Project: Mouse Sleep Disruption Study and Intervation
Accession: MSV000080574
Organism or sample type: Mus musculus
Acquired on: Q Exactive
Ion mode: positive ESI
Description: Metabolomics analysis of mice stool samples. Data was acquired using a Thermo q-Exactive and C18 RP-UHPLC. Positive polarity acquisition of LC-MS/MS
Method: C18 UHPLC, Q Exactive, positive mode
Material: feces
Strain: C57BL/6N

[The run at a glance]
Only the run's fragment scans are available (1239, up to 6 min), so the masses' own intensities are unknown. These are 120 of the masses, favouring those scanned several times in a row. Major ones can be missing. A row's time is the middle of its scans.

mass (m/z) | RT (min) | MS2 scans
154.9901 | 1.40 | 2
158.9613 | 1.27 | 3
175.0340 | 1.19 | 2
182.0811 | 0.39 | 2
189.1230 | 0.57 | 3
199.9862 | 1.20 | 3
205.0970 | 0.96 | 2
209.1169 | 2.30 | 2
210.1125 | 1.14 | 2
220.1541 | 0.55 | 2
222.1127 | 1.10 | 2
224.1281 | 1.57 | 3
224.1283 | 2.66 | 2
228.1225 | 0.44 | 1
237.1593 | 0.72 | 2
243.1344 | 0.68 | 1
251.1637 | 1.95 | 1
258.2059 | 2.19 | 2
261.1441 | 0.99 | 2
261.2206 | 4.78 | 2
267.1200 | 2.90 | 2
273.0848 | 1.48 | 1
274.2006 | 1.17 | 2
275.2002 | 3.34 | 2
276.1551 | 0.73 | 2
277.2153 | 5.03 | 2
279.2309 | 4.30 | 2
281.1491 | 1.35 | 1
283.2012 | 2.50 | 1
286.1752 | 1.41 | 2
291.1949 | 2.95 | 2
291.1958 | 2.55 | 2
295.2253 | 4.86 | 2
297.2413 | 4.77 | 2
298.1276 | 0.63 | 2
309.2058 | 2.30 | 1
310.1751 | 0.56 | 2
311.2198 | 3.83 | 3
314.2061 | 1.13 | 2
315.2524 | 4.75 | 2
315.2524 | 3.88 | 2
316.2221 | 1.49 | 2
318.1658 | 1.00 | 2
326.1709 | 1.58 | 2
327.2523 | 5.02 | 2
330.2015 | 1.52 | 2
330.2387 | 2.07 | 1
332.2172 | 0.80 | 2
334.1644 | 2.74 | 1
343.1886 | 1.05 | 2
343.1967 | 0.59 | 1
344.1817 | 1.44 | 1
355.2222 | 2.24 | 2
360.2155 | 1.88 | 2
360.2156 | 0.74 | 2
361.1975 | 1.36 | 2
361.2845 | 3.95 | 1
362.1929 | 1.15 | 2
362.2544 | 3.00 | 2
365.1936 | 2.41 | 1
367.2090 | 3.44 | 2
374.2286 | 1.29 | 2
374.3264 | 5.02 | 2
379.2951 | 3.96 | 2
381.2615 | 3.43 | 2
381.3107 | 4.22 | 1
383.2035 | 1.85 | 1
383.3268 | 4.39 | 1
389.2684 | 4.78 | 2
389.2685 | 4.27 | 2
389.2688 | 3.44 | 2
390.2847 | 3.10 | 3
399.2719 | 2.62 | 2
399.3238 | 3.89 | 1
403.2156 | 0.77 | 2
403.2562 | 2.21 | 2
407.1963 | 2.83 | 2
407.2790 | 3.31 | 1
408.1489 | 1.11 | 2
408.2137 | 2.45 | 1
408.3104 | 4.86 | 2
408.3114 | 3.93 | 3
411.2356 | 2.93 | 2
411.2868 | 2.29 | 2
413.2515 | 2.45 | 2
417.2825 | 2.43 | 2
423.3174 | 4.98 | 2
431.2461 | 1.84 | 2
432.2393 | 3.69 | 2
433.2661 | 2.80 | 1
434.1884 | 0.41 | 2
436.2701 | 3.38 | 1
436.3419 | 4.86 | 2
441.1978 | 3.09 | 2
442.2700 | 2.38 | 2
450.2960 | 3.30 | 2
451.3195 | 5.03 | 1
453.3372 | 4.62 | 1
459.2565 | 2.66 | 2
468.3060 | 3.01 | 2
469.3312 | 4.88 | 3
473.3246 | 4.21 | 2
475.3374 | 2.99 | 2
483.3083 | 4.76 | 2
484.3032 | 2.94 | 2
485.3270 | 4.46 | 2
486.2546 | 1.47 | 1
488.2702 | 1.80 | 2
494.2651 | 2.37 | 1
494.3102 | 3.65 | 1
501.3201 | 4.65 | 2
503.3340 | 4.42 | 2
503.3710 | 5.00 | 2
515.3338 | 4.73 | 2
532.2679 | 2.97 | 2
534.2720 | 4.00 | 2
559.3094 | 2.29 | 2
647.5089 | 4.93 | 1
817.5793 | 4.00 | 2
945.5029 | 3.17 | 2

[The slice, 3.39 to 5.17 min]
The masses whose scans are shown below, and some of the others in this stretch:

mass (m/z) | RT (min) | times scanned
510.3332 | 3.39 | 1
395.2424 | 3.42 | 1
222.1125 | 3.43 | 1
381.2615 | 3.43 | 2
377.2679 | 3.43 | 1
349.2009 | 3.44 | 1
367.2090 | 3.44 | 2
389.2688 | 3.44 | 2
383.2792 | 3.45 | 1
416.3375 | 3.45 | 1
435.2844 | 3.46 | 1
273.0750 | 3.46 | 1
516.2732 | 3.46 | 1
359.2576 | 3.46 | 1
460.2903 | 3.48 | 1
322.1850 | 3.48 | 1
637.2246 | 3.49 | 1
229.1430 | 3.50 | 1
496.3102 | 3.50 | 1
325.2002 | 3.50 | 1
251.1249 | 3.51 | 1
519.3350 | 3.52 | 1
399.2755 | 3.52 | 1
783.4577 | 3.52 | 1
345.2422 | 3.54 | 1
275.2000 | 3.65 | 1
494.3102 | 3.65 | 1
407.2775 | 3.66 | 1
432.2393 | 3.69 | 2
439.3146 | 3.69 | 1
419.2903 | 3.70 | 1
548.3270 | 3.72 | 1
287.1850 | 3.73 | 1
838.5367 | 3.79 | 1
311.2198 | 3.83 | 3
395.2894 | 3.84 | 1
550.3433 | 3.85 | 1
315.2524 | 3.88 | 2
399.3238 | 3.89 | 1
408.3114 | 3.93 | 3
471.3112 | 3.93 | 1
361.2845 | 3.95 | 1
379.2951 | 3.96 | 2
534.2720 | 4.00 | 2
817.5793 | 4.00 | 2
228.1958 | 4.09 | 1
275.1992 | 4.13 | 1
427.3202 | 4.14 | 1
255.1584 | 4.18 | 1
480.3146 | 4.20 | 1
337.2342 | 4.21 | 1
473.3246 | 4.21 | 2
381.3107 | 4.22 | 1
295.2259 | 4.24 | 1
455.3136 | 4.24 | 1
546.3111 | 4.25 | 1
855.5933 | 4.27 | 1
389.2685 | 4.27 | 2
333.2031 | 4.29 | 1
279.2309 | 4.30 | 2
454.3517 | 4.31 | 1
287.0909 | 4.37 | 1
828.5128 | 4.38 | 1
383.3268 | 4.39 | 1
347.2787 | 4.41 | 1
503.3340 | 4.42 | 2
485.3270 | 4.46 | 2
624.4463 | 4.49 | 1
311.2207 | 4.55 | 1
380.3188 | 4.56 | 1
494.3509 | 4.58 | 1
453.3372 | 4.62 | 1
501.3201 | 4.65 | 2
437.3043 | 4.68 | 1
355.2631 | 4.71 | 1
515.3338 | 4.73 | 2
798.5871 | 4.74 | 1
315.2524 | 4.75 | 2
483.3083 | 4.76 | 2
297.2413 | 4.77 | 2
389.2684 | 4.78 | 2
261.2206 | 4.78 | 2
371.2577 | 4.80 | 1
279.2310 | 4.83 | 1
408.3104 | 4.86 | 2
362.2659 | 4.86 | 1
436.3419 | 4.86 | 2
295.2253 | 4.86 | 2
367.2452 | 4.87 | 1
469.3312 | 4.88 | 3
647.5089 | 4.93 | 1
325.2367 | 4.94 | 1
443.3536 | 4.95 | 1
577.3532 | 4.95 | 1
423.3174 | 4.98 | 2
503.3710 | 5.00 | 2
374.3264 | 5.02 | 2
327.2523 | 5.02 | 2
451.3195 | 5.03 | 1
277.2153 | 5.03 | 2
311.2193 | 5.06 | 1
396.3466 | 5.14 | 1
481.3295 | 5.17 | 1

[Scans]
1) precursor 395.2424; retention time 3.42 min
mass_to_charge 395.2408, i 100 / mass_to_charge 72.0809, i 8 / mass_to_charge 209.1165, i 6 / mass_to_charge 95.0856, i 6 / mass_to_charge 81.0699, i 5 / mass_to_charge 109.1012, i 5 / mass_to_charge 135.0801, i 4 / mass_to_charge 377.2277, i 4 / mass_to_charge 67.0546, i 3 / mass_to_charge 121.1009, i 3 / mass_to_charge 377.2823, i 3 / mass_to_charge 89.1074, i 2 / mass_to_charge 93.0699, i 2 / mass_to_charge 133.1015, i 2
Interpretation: Low-mass fragments fit 133.1015 C10H13+, 121.1009 C9H13+, 109.1012 C8H13+, 95.0856 C7H11+, 93.0699 C7H9+, 89.1074 C4H13N2+, 81.0699 C6H9+, 72.0809 C4H10N+, 67.0546 C5H7+.

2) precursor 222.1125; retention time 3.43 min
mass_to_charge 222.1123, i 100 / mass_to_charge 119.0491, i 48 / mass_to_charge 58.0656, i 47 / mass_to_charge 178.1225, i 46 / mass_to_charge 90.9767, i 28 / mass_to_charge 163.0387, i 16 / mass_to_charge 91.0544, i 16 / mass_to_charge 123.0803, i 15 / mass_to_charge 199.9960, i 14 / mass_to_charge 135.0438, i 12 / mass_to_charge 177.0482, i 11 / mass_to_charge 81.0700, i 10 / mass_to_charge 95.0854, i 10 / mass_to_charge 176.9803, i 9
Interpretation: Ion formula probably C12H16NO3+.
Annotated peaks:
  m/z 222.1123 C12H16NO3+ (precursor)
  m/z 178.1225 C11H16NO+ (CO2 lost)
  m/z 163.0387 C9H7O3+ (C3H9N lost)
  m/z 135.0438 C8H7O2+ (C4H9NO lost)
  m/z 123.0803 C8H11O+ (C4H5NO2 lost)
  m/z 119.0491 C8H7O+
  m/z 95.0854 C7H11+
  m/z 91.0544 C7H7+
  m/z 81.0700 C6H9+
  m/z 58.0656 C3H8N+

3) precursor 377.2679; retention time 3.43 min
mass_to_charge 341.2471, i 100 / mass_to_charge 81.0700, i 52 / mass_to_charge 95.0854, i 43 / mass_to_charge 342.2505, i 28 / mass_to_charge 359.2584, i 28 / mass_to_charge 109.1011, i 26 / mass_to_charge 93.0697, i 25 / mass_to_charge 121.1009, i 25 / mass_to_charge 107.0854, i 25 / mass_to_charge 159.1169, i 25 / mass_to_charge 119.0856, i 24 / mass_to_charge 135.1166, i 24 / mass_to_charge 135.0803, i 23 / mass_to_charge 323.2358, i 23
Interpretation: Composition C23H37O4+; not identified further.
Chance of each structure for C23H36O4 [M+H]+:
  9% Nor-3k, 7a-COOH, CC(CC(=O)O)C1CCC2C3C(O)CC4CC(=O)CCC4(C)C3CCC12C
  5% CC(CC(=O)O)C1CCC2C3CC(O)C4CC(=O)CCC4(C)C3CCC12C
  4% CC12CCC(O)CC1CCC1C2CCC2(C)C(C3COC(=O)C3)CCC12O
  82% not listed
Annotated peaks:
  m/z 359.2584 C23H35O3+ (H2O lost)
  m/z 341.2471 C23H33O2+ (2 H2O lost)
  m/z 323.2358 C23H31O+ (3 H2O lost)
  m/z 159.1169 C12H15+
  m/z 135.1166 C10H15+
  m/z 135.0803 C9H11O+
  m/z 121.1009 C9H13+
  m/z 119.0856 C9H11+
  m/z 109.1011 C8H13+
  m/z 107.0854 C8H11+
  m/z 95.0854 C7H11+
  m/z 93.0697 C7H9+
  m/z 81.0700 C6H9+

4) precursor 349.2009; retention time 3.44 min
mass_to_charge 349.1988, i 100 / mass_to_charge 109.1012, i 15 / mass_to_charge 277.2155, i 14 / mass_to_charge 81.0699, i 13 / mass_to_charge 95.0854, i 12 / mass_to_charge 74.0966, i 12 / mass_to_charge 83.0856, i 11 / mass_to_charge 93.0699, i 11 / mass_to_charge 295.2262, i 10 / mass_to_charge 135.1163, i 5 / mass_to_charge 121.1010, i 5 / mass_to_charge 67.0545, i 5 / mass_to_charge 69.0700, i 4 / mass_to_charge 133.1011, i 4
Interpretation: Low-mass fragments fit 135.1163 C10H15+, 133.1011 C10H13+, 121.1010 C9H13+, 109.1012 C8H13+, 95.0854 C7H11+, 93.0699 C7H9+, 83.0856 C6H11+, 81.0699 C6H9+, 74.0966 C4H12N+, 69.0700 C5H9+, 67.0545 C5H7+.

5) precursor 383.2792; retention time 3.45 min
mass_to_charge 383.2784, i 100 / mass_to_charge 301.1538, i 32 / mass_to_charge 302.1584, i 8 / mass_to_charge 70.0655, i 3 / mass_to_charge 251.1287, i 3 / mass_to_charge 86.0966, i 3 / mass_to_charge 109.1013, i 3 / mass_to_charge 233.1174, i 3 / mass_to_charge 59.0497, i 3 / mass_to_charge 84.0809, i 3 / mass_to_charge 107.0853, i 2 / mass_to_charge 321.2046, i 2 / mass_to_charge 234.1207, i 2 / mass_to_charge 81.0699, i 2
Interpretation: Ion formula probably C22H39O5+.

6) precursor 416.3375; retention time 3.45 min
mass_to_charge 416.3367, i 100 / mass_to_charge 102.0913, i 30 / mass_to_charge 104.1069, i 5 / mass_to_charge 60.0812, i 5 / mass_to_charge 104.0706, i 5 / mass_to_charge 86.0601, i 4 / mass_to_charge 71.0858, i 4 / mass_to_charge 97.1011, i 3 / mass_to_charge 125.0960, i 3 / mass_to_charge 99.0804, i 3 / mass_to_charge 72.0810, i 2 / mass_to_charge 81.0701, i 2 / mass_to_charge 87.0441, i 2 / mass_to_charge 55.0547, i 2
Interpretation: Ion formula probably C23H46NO5+.
Annotated peaks:
  m/z 416.3367 C23H46NO5+ (precursor)
  m/z 125.0960 C8H13O+
  m/z 104.1069 C5H14NO+
  m/z 104.0706 C4H10NO2+
  m/z 102.0913 C5H12NO+
  m/z 99.0804 C6H11O+
  m/z 97.1011 C7H13+
  m/z 87.0441 C4H7O2+
  m/z 86.0601 C4H8NO+
  m/z 81.0701 C6H9+
  m/z 72.0810 C4H10N+
  m/z 71.0858 C5H11+
  m/z 60.0812 C3H10N+
  m/z 55.0547 C4H7+

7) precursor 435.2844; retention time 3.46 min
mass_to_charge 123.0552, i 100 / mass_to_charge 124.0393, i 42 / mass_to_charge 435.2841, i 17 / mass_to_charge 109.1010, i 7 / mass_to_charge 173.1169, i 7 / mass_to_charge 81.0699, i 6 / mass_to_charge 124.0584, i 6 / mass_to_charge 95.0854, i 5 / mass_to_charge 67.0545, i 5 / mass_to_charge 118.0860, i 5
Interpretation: Ion formula probably C24H39N2O5+. This scan alone may not settle the call.
Annotated peaks:
  m/z 435.2841 C24H39N2O5+ (precursor)
  m/z 173.1169 C9H17O3+
  m/z 124.0393 C6H6NO2+
  m/z 123.0552 C6H7N2O+
  m/z 118.0860 C5H12NO2+
  m/z 109.1010 C8H13+
  m/z 95.0854 C7H11+
  m/z 81.0699 C6H9+
  m/z 67.0545 C5H7+

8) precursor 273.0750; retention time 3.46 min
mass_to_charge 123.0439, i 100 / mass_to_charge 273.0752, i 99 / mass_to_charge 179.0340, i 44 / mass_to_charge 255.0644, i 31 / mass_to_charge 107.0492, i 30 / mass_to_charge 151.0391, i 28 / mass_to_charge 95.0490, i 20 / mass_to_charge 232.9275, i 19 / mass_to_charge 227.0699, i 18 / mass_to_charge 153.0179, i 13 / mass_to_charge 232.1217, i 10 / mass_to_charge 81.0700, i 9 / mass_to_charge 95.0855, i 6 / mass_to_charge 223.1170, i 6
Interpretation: Likely formula C15H12O5 ([M+H]+, ion C15H13O5+). Class: Isoflavonoids.
Chance of each structure for C15H12O5 [M+H]+:
  52% BIDD:ER0071, O=C1c2c(O)cc(O)cc2OCC1c1ccc(O)cc1
  18% 6-Hydroxydihydrodaidzein, O=C1c2cc(O)c(O)cc2OCC1c1ccc(O)cc1
  5% 8-Hydroxydihydrodaidzein, O=C1c2ccc(O)c(O)c2OCC1c1ccc(O)cc1
  4% 7,8-dihydroxy-3-(4-hydroxyphenyl)-3,4-dihydrochromen-2-one, O=C1Oc2c(ccc(O)c2O)CC1c1ccc(O)cc1
  21% not listed
Annotated peaks:
  m/z 273.0752 C15H13O5+ (precursor)
  m/z 255.0644 C15H11O4+ (H2O lost)
  m/z 227.0699 C14H11O3+ (CH2O2 lost)
  m/z 179.0340 C9H7O4+ (C6H6O lost)
  m/z 153.0179 C7H5O4+
  m/z 151.0391 C8H7O3+
  m/z 123.0439 C7H7O2+
  m/z 107.0492 C7H7O+
  m/z 95.0490 C6H7O+

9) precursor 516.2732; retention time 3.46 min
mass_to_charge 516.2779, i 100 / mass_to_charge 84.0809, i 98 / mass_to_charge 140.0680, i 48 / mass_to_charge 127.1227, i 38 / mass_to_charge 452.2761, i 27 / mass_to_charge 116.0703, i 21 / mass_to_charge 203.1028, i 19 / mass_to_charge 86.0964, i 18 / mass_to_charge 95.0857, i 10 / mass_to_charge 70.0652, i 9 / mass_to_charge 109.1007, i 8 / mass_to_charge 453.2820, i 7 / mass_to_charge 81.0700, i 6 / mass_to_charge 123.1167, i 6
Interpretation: Low-mass fragments fit 127.1227 C7H15N2+, 123.1167 C9H15+, 116.0703 C5H10NO2+, 109.1007 C8H13+, 95.0857 C7H11+, 86.0964 C5H12N+, 84.0809 C5H10N+, 81.0700 C6H9+, 70.0652 C4H8N+. Often a marker: 86.0964 (leucine or isoleucine immonium), 84.0809 (lysine or pipecolate immonium); isomers are possible.

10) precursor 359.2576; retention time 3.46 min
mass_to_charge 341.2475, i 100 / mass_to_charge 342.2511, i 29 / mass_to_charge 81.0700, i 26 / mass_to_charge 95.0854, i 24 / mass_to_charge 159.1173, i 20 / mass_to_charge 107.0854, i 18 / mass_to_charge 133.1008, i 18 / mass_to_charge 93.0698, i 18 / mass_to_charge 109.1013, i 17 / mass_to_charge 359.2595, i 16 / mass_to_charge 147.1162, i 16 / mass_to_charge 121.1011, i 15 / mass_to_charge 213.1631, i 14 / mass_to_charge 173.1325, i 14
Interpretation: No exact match. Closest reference: Deoxycholic acid, CC(CCC(=O)O)C1CCC2C3CCC4CC(O)CCC4(C)C3CC(O)C12C ([M+H-H2O]+ 375.2894), shifted by -16.0313 (-CH4). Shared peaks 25, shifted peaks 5. Ion formula C23H35O3+. The link is tentative.
Annotated peaks:
  m/z 359.2595 C23H35O3+ (precursor)
  m/z 341.2475 C23H33O2+ (H2O lost)
  m/z 173.1325 C13H17+
  m/z 159.1173 C12H15+
  m/z 147.1162 C11H15+
  m/z 133.1008 C10H13+
  m/z 121.1011 C9H13+
  m/z 109.1013 C8H13+
  m/z 107.0854 C8H11+
  m/z 95.0854 C7H11+
  m/z 93.0698 C7H9+
  m/z 81.0700 C6H9+

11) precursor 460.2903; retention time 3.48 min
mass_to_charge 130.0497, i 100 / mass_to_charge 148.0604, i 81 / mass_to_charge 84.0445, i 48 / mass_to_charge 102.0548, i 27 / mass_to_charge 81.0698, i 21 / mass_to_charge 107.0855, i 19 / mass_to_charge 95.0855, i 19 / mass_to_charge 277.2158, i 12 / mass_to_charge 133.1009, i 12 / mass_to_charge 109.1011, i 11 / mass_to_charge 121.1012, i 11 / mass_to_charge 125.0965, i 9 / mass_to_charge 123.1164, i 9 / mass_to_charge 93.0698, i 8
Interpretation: Likely formula C23H41NO8 ([M+H]+, ion C23H42NO8+). Class: Carboxylic acids and derivatives.
Annotated peaks:
  m/z 277.2158 C18H29O2+
  m/z 148.0604 C5H10NO4+
  m/z 133.1009 C10H13+
  m/z 130.0497 C5H8NO3+
  m/z 125.0965 C8H13O+
  m/z 123.1164 C9H15+
  m/z 121.1012 C9H13+
  m/z 109.1011 C8H13+
  m/z 107.0855 C8H11+
  m/z 102.0548 C4H8NO2+
  m/z 95.0855 C7H11+
  m/z 93.0698 C7H9+
  m/z 84.0445 C4H6NO+
  m/z 81.0698 C6H9+

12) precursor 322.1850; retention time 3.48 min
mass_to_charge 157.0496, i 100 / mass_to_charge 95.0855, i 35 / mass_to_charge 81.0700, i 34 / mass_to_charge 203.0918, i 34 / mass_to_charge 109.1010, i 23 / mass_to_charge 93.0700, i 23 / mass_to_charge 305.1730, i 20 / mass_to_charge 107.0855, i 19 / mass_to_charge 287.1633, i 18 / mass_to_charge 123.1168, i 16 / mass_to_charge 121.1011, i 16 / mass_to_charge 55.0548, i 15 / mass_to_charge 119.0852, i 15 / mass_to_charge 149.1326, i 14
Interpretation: Likely formula C14H24O7 ([M+NH4]+, ion C14H28NO7+).
Annotated peaks:
  m/z 203.0918 C9H15O5+
  m/z 157.0496 C7H9O4+
  m/z 149.1326 C11H17+
  m/z 123.1168 C9H15+
  m/z 121.1011 C9H13+
  m/z 119.0852 C9H11+
  m/z 109.1010 C8H13+
  m/z 107.0855 C8H11+
  m/z 95.0855 C7H11+
  m/z 93.0700 C7H9+
  m/z 81.0700 C6H9+
  m/z 55.0548 C4H7+

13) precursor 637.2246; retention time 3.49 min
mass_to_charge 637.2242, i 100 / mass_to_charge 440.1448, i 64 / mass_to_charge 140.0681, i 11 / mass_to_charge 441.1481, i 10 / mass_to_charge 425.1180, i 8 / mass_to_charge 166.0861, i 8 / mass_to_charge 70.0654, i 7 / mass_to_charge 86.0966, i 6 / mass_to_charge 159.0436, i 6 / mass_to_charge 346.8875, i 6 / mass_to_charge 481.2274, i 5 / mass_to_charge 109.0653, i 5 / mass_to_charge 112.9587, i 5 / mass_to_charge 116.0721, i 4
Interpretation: Low-mass fragments fit 109.0653 C7H9O+, 86.0966 C5H12N+, 70.0654 C4H8N+.

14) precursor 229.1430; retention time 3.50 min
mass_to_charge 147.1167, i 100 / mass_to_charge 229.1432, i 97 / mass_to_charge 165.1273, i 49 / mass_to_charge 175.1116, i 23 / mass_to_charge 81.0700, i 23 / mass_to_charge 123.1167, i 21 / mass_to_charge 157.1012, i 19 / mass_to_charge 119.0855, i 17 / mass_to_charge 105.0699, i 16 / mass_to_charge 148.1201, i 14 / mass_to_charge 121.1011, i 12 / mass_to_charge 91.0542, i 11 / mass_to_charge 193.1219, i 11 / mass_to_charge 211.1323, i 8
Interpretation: Tentative: FA 12:2;O2 (C12H20O4, [M+H]+). Belongs to fatty acid.
Annotated peaks:
  m/z 229.1432 C12H21O4+ (precursor)
  m/z 193.1219 C12H17O2+ (2 H2O lost)
  m/z 175.1116 C12H15O+ (3 H2O lost)
  m/z 165.1273 C11H17O+ (CH2O2 + H2O lost)
  m/z 157.1012 C12H13+
  m/z 147.1167 C11H15+
  m/z 123.1167 C9H15+
  m/z 121.1011 C9H13+
  m/z 119.0855 C9H11+
  m/z 105.0699 C8H9+
  m/z 91.0542 C7H7+
  m/z 81.0700 C6H9+

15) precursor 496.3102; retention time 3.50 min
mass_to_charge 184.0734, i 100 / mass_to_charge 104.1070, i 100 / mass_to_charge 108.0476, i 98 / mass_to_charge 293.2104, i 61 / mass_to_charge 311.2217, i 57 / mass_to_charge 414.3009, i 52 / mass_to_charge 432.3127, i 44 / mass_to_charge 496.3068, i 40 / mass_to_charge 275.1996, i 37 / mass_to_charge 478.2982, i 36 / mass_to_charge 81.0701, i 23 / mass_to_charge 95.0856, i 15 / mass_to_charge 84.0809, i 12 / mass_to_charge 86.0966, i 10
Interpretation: Mass differences fit H2O to 478.2982. Tentative formulas, best first: C27H46NO5S+, score 0.60. Under C27H46NO5S+: assigned ions: 478.2982 C27H44NO4S+, 311.2217 C18H31O4+, 293.2104 C18H29O3+, 275.1996 C18H27O2+, 108.0476 C3H10NOS+, 104.1070 C5H14NO+, 95.0856 C7H11+, 86.0966 C5H12N+, 84.0809 C5H10N+, 81.0701 C6H9+.

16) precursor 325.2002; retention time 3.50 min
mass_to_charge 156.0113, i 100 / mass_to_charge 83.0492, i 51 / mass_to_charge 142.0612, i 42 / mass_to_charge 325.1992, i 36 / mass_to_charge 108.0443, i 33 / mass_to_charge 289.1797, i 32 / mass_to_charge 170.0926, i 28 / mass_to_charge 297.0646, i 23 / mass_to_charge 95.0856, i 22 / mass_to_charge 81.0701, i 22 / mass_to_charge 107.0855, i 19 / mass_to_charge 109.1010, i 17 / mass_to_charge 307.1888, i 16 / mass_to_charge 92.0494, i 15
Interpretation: Ion formula probably C18H29O5+. This scan alone may not settle the call.
Annotated peaks:
  m/z 325.1992 C18H29O5+ (precursor)
  m/z 307.1888 C18H27O4+ (H2O lost)
  m/z 289.1797 C18H25O3+ (2 H2O lost)
  m/z 109.1010 C8H13+
  m/z 107.0855 C8H11+
  m/z 95.0856 C7H11+
  m/z 83.0492 C5H7O+
  m/z 81.0701 C6H9+

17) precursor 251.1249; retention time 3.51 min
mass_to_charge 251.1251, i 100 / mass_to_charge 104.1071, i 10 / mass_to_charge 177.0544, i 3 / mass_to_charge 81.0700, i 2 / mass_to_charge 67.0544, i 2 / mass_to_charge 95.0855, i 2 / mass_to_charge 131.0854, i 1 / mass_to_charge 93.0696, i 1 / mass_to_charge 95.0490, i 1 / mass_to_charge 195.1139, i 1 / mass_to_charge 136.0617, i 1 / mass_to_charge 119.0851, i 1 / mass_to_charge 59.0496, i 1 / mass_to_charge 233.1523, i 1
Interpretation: Comes out with scan 14, and together they fit one molecule, C12H20O4, as [M+H]+ there and [M+Na]+ here. So this ion is probably C12H20NaO4+.

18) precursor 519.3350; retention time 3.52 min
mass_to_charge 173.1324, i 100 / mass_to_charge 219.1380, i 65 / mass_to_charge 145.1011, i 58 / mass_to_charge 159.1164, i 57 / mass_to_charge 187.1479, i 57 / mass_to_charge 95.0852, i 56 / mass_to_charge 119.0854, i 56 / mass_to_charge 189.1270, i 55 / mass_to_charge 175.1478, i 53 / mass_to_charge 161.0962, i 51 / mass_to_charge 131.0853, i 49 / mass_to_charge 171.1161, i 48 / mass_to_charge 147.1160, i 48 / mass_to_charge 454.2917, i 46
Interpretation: Likely formula C30H46O7 ([M+H]+, ion C30H47O7+).
Annotated peaks:
  m/z 454.2917 C25H42O7+•
  m/z 219.1380 C14H19O2+
  m/z 189.1270 C13H17O+
  m/z 187.1479 C14H19+
  m/z 175.1478 C13H19+
  m/z 173.1324 C13H17+
  m/z 171.1161 C13H15+
  m/z 161.0962 C11H13O+
  m/z 159.1164 C12H15+
  m/z 147.1160 C11H15+
  m/z 145.1011 C11H13+
  m/z 131.0853 C10H11+
  m/z 119.0854 C9H11+
  m/z 95.0852 C7H11+

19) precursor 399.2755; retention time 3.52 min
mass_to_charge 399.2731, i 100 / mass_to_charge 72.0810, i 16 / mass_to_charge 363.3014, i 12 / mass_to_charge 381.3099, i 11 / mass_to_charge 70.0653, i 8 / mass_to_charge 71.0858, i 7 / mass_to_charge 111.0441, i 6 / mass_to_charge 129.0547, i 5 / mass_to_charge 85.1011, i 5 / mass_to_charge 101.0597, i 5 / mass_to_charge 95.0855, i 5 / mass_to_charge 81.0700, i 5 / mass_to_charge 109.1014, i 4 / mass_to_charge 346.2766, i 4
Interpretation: Low-mass fragments fit 109.1014 C8H13+, 95.0855 C7H11+, 85.1011 C6H13+, 81.0700 C6H9+, 72.0810 C4H10N+, 71.0858 C5H11+, 70.0653 C4H8N+. Often a marker: 70.0653 (proline immonium); isomers are possible.

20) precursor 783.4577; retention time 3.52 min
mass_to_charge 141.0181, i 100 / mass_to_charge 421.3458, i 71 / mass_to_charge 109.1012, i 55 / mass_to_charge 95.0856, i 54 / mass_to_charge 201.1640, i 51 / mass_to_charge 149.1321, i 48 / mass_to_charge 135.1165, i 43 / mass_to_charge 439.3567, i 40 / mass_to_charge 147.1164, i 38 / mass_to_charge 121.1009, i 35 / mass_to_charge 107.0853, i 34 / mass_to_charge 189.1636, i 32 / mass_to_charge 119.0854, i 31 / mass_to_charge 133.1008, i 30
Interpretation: Likely formula C41H66O14 ([M+H]+, ion C41H67O14+). Class: Prenol lipids.
Annotated peaks:
  m/z 439.3567 C30H47O2+
  m/z 421.3458 C30H45O+
  m/z 201.1640 C15H21+
  m/z 189.1636 C14H21+
  m/z 149.1321 C11H17+
  m/z 147.1164 C11H15+
  m/z 141.0181 C6H5O4+
  m/z 135.1165 C10H15+
  m/z 133.1008 C10H13+
  m/z 121.1009 C9H13+
  m/z 119.0854 C9H11+
  m/z 109.1012 C8H13+
  m/z 107.0853 C8H11+
  m/z 95.0856 C7H11+

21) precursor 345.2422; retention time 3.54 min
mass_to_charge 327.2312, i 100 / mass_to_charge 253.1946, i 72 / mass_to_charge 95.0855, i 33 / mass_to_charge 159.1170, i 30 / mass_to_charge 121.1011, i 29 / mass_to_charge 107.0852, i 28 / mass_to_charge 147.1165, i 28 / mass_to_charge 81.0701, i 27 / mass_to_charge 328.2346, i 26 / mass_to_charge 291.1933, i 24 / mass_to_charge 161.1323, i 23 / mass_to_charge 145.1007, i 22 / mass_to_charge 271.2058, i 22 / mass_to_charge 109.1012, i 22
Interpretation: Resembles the [M+H-H2O]+ spectrum of Deoxycholic acid (CC(CCC(=O)O)C1CCC2C3CCC4CC(O)CCC4(C)C3CC(O)C12C, m/z 375.2894); the precursor differs by -C2H6. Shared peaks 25, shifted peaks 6. Ion formula C22H33O3+. The link is tentative.
Annotated peaks:
  m/z 327.2312 C22H31O2+ (H2O lost)
  m/z 161.1323 C12H17+
  m/z 159.1170 C12H15+
  m/z 147.1165 C11H15+
  m/z 145.1007 C11H13+
  m/z 121.1011 C9H13+
  m/z 109.1012 C8H13+
  m/z 107.0852 C8H11+
  m/z 95.0855 C7H11+
  m/z 81.0701 C6H9+

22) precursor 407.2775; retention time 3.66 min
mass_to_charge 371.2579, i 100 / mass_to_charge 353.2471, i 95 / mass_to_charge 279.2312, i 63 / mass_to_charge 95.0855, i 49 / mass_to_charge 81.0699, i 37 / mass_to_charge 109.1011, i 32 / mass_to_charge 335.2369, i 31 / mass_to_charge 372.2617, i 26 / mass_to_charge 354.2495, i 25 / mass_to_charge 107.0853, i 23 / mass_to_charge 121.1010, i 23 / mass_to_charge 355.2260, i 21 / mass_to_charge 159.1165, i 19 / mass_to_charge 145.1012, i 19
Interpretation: Likely formula C24H38O5 ([M+H]+, ion C24H39O5+). Class: Steroids and steroid derivatives.
Annotated peaks:
  m/z 371.2579 C24H35O3+ (2 H2O lost)
  m/z 355.2260 C23H31O3+
  m/z 353.2471 C24H33O2+ (3 H2O lost)
  m/z 335.2369 C24H31O+
  m/z 279.2312 C18H31O2+
  m/z 159.1165 C12H15+
  m/z 145.1012 C11H13+
  m/z 121.1010 C9H13+
  m/z 109.1011 C8H13+
  m/z 107.0853 C8H11+
  m/z 95.0855 C7H11+
  m/z 81.0699 C6H9+

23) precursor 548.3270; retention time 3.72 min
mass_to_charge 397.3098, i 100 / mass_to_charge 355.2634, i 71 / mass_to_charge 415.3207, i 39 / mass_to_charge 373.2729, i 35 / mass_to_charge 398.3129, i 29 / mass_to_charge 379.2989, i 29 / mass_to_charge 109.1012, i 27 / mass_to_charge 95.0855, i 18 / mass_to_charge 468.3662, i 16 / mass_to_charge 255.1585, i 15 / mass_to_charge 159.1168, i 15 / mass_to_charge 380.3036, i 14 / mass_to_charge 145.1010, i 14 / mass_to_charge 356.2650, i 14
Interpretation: Ion formula probably C27H50NO8S+.

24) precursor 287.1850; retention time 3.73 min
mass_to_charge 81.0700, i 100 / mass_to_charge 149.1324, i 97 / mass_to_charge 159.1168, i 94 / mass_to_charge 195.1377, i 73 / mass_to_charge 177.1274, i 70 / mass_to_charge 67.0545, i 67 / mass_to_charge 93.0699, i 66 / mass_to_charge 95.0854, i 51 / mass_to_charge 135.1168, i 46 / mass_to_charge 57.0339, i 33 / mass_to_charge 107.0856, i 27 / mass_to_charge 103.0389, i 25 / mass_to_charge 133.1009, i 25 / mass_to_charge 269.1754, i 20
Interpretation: Composition C15H27O5+; not identified further.
Annotated peaks:
  m/z 269.1754 C15H25O4+ (H2O lost)
  m/z 195.1377 C12H19O2+ (C3H8O3 lost)
  m/z 177.1274 C12H17O+
  m/z 159.1168 C12H15+
  m/z 149.1324 C11H17+
  m/z 135.1168 C10H15+
  m/z 133.1009 C10H13+
  m/z 107.0856 C8H11+
  m/z 103.0389 C4H7O3+
  m/z 95.0854 C7H11+
  m/z 93.0699 C7H9+
  m/z 81.0700 C6H9+
  m/z 67.0545 C5H7+
  m/z 57.0339 C3H5O+

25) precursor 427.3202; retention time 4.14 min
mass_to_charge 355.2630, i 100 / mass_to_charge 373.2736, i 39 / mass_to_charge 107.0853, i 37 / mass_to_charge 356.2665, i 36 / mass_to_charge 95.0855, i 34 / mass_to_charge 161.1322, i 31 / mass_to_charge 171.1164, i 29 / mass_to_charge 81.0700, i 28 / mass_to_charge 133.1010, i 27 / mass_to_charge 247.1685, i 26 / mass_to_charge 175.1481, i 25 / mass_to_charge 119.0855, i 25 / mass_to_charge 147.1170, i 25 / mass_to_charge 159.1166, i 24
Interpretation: Composition C28H43O3+; not identified further.
Annotated peaks:
  m/z 373.2736 C24H37O3+ (C4H6 lost)
  m/z 355.2630 C24H35O2+ (C4H8O lost)
  m/z 247.1685 C16H23O2+
  m/z 175.1481 C13H19+
  m/z 171.1164 C13H15+
  m/z 161.1322 C12H17+
  m/z 159.1166 C12H15+
  m/z 147.1170 C11H15+
  m/z 133.1010 C10H13+
  m/z 119.0855 C9H11+
  m/z 107.0853 C8H11+
  m/z 95.0855 C7H11+
  m/z 81.0700 C6H9+

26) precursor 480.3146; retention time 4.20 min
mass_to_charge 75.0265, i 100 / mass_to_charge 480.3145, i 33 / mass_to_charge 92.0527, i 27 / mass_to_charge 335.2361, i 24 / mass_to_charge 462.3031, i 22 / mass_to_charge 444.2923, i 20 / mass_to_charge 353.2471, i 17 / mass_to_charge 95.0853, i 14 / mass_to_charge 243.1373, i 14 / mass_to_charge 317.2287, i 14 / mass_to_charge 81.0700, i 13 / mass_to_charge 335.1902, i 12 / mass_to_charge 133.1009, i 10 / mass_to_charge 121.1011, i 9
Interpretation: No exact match. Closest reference: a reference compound, CSCCNC1CCC2(C)C(C1)CC(O)C1C2CC(O)C2(C)C(C(C)CCC(=O)O)CCC12 ([M+H]+ 482.3299), shifted by -2.0157 (-H2). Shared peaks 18, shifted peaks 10. Ion C27H46NO4S+, neutral C27H45NO4S. Treat the relationship as a lead only.
Annotated peaks:
  m/z 480.3145 C27H46NO4S+ (precursor)
  m/z 462.3031 C27H44NO3S+ (H2O lost)
  m/z 444.2923 C27H42NO2S+ (2 H2O lost)
  m/z 353.2471 C24H33O2+
  m/z 335.2361 C24H31O+
  m/z 317.2287 C21H33S+
  m/z 243.1373 C16H19O2+
  m/z 133.1009 C10H13+
  m/z 121.1011 C9H13+
  m/z 95.0853 C7H11+
  m/z 92.0527 C3H10NS+
  m/z 81.0700 C6H9+
  m/z 75.0265 C3H7S+

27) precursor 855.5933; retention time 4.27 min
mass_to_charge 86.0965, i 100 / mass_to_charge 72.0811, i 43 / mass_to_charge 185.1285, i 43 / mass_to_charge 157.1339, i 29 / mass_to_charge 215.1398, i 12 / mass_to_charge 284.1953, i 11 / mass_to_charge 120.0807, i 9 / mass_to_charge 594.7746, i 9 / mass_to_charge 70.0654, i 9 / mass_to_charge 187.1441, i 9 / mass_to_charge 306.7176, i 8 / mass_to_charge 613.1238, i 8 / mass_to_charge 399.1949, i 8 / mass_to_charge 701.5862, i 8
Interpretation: Low-mass fragments fit 157.1339 C8H17N2O+, 120.0807 C8H10N+, 86.0965 C5H12N+, 72.0811 C4H10N+, 70.0654 C4H8N+. Often a marker: 86.0965 (leucine or isoleucine immonium); isomers are possible.

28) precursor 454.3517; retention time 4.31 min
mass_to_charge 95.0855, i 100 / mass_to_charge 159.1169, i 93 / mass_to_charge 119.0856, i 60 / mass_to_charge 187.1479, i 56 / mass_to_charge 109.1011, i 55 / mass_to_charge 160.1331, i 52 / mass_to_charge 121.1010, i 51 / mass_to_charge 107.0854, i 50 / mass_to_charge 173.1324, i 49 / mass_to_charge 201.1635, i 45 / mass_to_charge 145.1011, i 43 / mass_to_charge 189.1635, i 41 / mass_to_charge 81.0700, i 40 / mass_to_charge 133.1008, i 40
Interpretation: Ion formula probably C26H48NO5+.
Annotated peaks:
  m/z 201.1635 C15H21+
  m/z 189.1635 C14H21+
  m/z 187.1479 C14H19+
  m/z 173.1324 C13H17+
  m/z 160.1331 C8H18NO2+
  m/z 159.1169 C12H15+
  m/z 145.1011 C11H13+
  m/z 133.1008 C10H13+
  m/z 121.1010 C9H13+
  m/z 119.0856 C9H11+
  m/z 109.1011 C8H13+
  m/z 107.0854 C8H11+
  m/z 95.0855 C7H11+
  m/z 81.0700 C6H9+

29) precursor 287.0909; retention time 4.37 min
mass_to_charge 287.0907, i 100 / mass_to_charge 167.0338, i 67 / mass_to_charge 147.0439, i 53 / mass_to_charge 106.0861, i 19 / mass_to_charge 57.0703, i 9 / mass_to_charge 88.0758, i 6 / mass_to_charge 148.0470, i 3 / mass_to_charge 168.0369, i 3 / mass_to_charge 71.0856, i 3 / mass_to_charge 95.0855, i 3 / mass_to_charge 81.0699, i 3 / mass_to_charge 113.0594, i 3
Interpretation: Likely Sakuranetin, COc1cc(O)c2c(c1)OC(c1ccc(O)cc1)CC2=O (C16H14O5, [M+H]+). Class: Flavonoids.
Chance of each structure for C16H14O5 [M+H]+:
  71% Sakuranetin, COc1cc(O)c2c(c1)OC(c1ccc(O)cc1)CC2=O
  29% not listed
Annotated peaks:
  m/z 287.0907 C16H15O5+ (precursor)
  m/z 167.0338 C8H7O4+
  m/z 147.0439 C9H7O2+
  m/z 113.0594 C6H9O2+
  m/z 81.0699 C6H9+
  m/z 57.0703 C4H9+

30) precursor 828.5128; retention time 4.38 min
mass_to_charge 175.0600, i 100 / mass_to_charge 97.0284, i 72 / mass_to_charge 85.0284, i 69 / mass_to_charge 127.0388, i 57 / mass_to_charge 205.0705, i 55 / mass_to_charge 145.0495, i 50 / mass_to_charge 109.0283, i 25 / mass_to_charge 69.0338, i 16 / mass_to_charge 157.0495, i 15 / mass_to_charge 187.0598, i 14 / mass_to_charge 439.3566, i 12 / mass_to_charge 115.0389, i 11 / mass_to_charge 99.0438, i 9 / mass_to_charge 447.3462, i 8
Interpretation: Likely formula C43H70O14 ([M+NH4]+, ion C43H74NO14+).
Annotated peaks:
  m/z 447.3462 C28H47O4+
  m/z 439.3566 C30H47O2+
  m/z 205.0705 C8H13O6+
  m/z 187.0598 C8H11O5+
  m/z 175.0600 C7H11O5+
  m/z 157.0495 C7H9O4+
  m/z 145.0495 C6H9O4+
  m/z 127.0388 C6H7O3+
  m/z 115.0389 C5H7O3+
  m/z 109.0283 C6H5O2+
  m/z 99.0438 C5H7O2+
  m/z 97.0284 C5H5O2+
  m/z 85.0284 C4H5O2+
  m/z 69.0338 C4H5O+

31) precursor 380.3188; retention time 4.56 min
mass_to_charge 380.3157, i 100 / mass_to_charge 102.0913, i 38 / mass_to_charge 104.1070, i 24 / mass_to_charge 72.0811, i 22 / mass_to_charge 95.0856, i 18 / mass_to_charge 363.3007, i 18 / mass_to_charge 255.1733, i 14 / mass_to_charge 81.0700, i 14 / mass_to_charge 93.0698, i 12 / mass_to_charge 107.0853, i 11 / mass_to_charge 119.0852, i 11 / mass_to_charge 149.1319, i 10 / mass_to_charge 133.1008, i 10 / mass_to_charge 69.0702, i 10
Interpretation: Low-mass fragments fit 149.1319 C11H17+, 133.1008 C10H13+, 119.0852 C9H11+, 107.0853 C8H11+, 104.1070 C5H14NO+, 95.0856 C7H11+, 93.0698 C7H9+, 81.0700 C6H9+, 72.0811 C4H10N+, 69.0702 C5H9+. Often a marker: 104.1070 (choline); isomers are possible.

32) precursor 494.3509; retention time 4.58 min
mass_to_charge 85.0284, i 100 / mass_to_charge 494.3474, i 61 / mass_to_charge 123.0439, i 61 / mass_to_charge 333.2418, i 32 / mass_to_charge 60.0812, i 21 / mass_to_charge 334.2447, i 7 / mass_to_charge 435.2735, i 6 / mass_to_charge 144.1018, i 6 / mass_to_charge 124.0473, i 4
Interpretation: Likely formula C28H47NO6 ([M+H]+, ion C28H48NO6+). Class: Fatty Acyls.
Chance of each structure for C28H47NO6 [M+H]+:
  20% C[N+](C)(C)CC(CC(=O)[O-])OC(=O)CCCCCCCCCCCCCCc1cc(O)cc(O)c1 (in silico)
  80% not listed
Annotated peaks:
  m/z 494.3474 C28H48NO6+ (precursor)
  m/z 435.2735 C25H39O6+ (C3H9N lost)
  m/z 333.2418 C21H33O3+
  m/z 144.1018 C7H14NO2+
  m/z 123.0439 C7H7O2+
  m/z 85.0284 C4H5O2+
  m/z 60.0812 C3H10N+

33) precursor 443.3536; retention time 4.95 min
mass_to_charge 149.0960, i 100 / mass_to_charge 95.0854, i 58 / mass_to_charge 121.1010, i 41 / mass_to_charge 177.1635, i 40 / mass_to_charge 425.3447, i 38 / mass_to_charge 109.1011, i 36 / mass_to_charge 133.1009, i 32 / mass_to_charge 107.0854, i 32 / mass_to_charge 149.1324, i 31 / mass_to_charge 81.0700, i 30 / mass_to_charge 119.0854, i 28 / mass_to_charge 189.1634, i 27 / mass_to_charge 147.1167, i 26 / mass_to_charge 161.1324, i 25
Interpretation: Composition C29H47O3+; not identified further.
Annotated peaks:
  m/z 189.1634 C14H21+
  m/z 177.1635 C13H21+
  m/z 161.1324 C12H17+
  m/z 149.1324 C11H17+
  m/z 149.0960 C10H13O+
  m/z 147.1167 C11H15+
  m/z 133.1009 C10H13+
  m/z 121.1010 C9H13+
  m/z 119.0854 C9H11+
  m/z 109.1011 C8H13+
  m/z 107.0854 C8H11+
  m/z 95.0854 C7H11+
  m/z 81.0700 C6H9+

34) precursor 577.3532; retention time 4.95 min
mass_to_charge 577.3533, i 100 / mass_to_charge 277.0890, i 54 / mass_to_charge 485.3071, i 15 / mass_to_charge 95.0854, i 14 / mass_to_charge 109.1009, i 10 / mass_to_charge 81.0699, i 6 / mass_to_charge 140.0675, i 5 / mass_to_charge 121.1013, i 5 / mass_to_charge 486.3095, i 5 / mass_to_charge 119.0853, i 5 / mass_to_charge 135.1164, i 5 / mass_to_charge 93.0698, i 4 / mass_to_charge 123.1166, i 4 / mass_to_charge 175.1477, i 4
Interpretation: Ion formula probably C40H46N2Na+. Another ion of the same compound would help confirm this.
Annotated peaks:
  m/z 577.3533 C40H46N2Na+ (precursor)
  m/z 277.0890 C21H11N+•
  m/z 175.1477 C13H19+
  m/z 135.1164 C10H15+
  m/z 123.1166 C9H15+
  m/z 121.1013 C9H13+
  m/z 119.0853 C9H11+
  m/z 109.1009 C8H13+
  m/z 95.0854 C7H11+
  m/z 93.0698 C7H9+
  m/z 81.0699 C6H9+

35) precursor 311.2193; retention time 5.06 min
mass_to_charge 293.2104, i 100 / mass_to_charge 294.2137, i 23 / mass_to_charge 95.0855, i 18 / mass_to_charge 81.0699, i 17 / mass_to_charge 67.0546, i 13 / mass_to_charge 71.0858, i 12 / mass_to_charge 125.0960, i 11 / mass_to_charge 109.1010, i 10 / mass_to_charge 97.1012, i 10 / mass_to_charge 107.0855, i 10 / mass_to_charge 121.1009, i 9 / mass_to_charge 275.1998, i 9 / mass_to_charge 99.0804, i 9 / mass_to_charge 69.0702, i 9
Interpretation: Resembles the [M+H-H2O]+ spectrum of FA 18:1;O2 (m/z 297.2424); the precursor differs by +O -H2. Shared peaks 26, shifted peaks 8. That gives C18H31O4+. Likely change: CH2 oxidized to a carbonyl. The link is tentative.
Annotated peaks:
  m/z 293.2104 C18H29O3+ (H2O lost)
  m/z 275.1998 C18H27O2+ (2 H2O lost)
  m/z 121.1009 C9H13+
  m/z 109.1010 C8H13+
  m/z 107.0855 C8H11+
  m/z 99.0804 C6H11O+
  m/z 97.1012 C7H13+
  m/z 95.0855 C7H11+
  m/z 81.0699 C6H9+
  m/z 71.0858 C5H11+
  m/z 69.0702 C5H9+
  m/z 67.0546 C5H7+

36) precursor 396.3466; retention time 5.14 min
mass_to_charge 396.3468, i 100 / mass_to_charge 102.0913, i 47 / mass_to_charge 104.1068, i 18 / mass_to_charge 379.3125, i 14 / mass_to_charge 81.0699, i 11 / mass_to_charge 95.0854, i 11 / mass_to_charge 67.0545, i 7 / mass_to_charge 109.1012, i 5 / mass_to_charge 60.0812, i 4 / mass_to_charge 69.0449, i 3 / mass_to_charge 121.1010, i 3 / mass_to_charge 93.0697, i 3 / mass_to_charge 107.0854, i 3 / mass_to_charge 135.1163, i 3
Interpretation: Composition C24H46NO3+; not identified further.
Annotated peaks:
  m/z 396.3468 C24H46NO3+ (precursor)
  m/z 135.1163 C10H15+
  m/z 121.1010 C9H13+
  m/z 109.1012 C8H13+
  m/z 107.0854 C8H11+
  m/z 104.1068 C5H14NO+
  m/z 102.0913 C5H12NO+
  m/z 95.0854 C7H11+
  m/z 93.0697 C7H9+
  m/z 81.0699 C6H9+
  m/z 67.0545 C5H7+
  m/z 60.0812 C3H10N+

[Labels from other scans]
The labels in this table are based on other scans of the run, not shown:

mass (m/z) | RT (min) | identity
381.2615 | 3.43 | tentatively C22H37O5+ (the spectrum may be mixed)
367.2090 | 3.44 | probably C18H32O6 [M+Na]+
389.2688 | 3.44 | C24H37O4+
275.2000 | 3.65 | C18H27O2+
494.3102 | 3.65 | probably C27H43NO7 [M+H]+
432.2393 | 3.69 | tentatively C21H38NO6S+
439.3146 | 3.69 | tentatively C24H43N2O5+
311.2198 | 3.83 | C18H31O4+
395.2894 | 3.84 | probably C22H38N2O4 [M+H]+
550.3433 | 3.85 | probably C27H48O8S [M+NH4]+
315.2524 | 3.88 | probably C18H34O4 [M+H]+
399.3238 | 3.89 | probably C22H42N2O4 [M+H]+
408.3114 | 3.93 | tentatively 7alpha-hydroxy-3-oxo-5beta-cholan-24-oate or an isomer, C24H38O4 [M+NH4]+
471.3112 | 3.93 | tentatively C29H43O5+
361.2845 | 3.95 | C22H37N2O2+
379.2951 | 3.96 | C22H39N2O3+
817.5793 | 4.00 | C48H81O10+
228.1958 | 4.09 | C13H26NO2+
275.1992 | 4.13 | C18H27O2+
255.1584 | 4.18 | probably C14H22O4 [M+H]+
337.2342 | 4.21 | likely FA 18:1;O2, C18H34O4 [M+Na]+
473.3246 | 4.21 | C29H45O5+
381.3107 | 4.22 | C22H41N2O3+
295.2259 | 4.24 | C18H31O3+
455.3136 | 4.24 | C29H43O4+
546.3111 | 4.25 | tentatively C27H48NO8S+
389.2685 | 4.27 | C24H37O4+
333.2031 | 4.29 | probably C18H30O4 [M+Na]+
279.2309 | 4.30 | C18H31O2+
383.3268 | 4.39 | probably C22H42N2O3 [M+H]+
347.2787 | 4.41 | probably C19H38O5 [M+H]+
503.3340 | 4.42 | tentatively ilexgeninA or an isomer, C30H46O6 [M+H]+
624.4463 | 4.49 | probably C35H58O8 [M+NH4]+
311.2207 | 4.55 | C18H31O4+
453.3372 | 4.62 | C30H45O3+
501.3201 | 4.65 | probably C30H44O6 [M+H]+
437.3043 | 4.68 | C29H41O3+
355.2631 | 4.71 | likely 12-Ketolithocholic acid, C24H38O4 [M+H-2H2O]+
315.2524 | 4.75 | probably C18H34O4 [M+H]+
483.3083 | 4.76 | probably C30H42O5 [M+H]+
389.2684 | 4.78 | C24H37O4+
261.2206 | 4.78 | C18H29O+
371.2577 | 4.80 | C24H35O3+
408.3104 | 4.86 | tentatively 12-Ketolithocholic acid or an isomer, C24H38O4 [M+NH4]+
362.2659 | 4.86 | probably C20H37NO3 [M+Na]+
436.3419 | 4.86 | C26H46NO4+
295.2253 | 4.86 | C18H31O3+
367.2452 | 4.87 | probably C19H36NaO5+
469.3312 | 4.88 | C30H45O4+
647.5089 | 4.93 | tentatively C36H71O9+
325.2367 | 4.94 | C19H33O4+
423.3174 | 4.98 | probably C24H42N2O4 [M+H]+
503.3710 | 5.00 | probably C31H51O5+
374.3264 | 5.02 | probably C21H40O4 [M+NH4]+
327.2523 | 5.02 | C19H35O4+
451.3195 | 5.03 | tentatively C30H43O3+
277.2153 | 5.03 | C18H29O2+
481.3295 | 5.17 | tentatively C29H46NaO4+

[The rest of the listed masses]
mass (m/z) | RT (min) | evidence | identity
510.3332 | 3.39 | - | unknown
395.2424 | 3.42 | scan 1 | unknown
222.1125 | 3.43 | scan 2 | tentatively C12H16NO3+
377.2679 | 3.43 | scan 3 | C23H37O4+
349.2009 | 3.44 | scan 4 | unknown
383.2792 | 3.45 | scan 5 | tentatively C22H39O5+
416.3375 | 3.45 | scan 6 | tentatively C23H46NO5+
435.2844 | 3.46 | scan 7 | tentatively C24H39N2O5+
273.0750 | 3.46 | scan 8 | probably C15H12O5 [M+H]+
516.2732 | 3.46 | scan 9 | unknown
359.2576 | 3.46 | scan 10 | C23H35O3+
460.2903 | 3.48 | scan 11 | probably C23H41NO8 [M+H]+
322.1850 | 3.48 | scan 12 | probably C14H24O7 [M+NH4]+
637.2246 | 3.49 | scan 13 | unknown
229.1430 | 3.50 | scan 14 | tentatively FA 12:2;O2 or an isomer, C12H20O4 [M+H]+
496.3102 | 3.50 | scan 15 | unknown
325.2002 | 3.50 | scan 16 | tentatively C18H29O5+
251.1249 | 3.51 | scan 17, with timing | probably [M+Na]+ of the molecule that gives 229.1430 (tentatively FA 12:2;O2 or an isomer)
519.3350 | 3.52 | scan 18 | probably C30H46O7 [M+H]+
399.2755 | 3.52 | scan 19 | unknown
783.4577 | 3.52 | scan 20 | probably C41H66O14 [M+H]+
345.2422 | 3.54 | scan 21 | C22H33O3+
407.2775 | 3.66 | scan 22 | probably C24H38O5 [M+H]+
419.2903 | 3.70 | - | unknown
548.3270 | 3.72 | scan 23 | tentatively C27H50NO8S+
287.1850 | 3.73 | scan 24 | C15H27O5+
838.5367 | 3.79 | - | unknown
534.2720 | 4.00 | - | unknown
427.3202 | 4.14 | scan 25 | C28H43O3+
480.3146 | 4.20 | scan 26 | probably C27H45NO4S [M+H]+
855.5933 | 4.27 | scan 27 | unknown
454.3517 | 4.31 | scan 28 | tentatively C26H48NO5+
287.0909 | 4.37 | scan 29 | likely Sakuranetin, C16H14O5 [M+H]+
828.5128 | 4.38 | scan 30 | probably C43H70O14 [M+NH4]+
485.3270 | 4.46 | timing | probably [M+H-H2O]+ of the molecule that gives 503.3340 (tentatively ilexgeninA or an isomer)
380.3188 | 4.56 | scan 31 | unknown
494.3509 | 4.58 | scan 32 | probably C28H47NO6 [M+H]+
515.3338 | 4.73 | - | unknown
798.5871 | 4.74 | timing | probably [2M+NH4]+ of the molecule that gives 355.2631 (likely 12-Ketolithocholic acid)
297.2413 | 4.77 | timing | probably [M+H-H2O]+ of the molecule that gives 315.2524 (C18H34O4)
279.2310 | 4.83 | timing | probably [M+H-2H2O]+ of the molecule that gives 315.2524 (C18H34O4)
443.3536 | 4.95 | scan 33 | C29H47O3+
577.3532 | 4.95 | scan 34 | tentatively C40H46N2Na+
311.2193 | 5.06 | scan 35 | C18H31O4+
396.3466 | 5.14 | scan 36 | C24H46NO3+

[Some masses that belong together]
- At 3.50 min, 2 masses probably come from one molecule, tentatively FA 12:2;O2 or an isomer (C12H20O4): 229.1430 [M+H]+ and 251.1249 [M+Na]+.
- At 4.42 min, 2 masses probably come from one molecule, tentatively ilexgeninA or an isomer (C30H46O6): 503.3340 [M+H]+ and 485.3270 [M+H-H2O]+.
- At 4.71 min, 2 masses probably come from one molecule, likely 12-Ketolithocholic acid (C24H38O4): 355.2631 [M+H-2H2O]+ and 798.5871 [2M+NH4]+.
- At 4.75 min, 3 masses probably come from one molecule, C18H34O4: 315.2524 [M+H]+, 297.2413 [M+H-H2O]+ and 279.2310 [M+H-2H2O]+.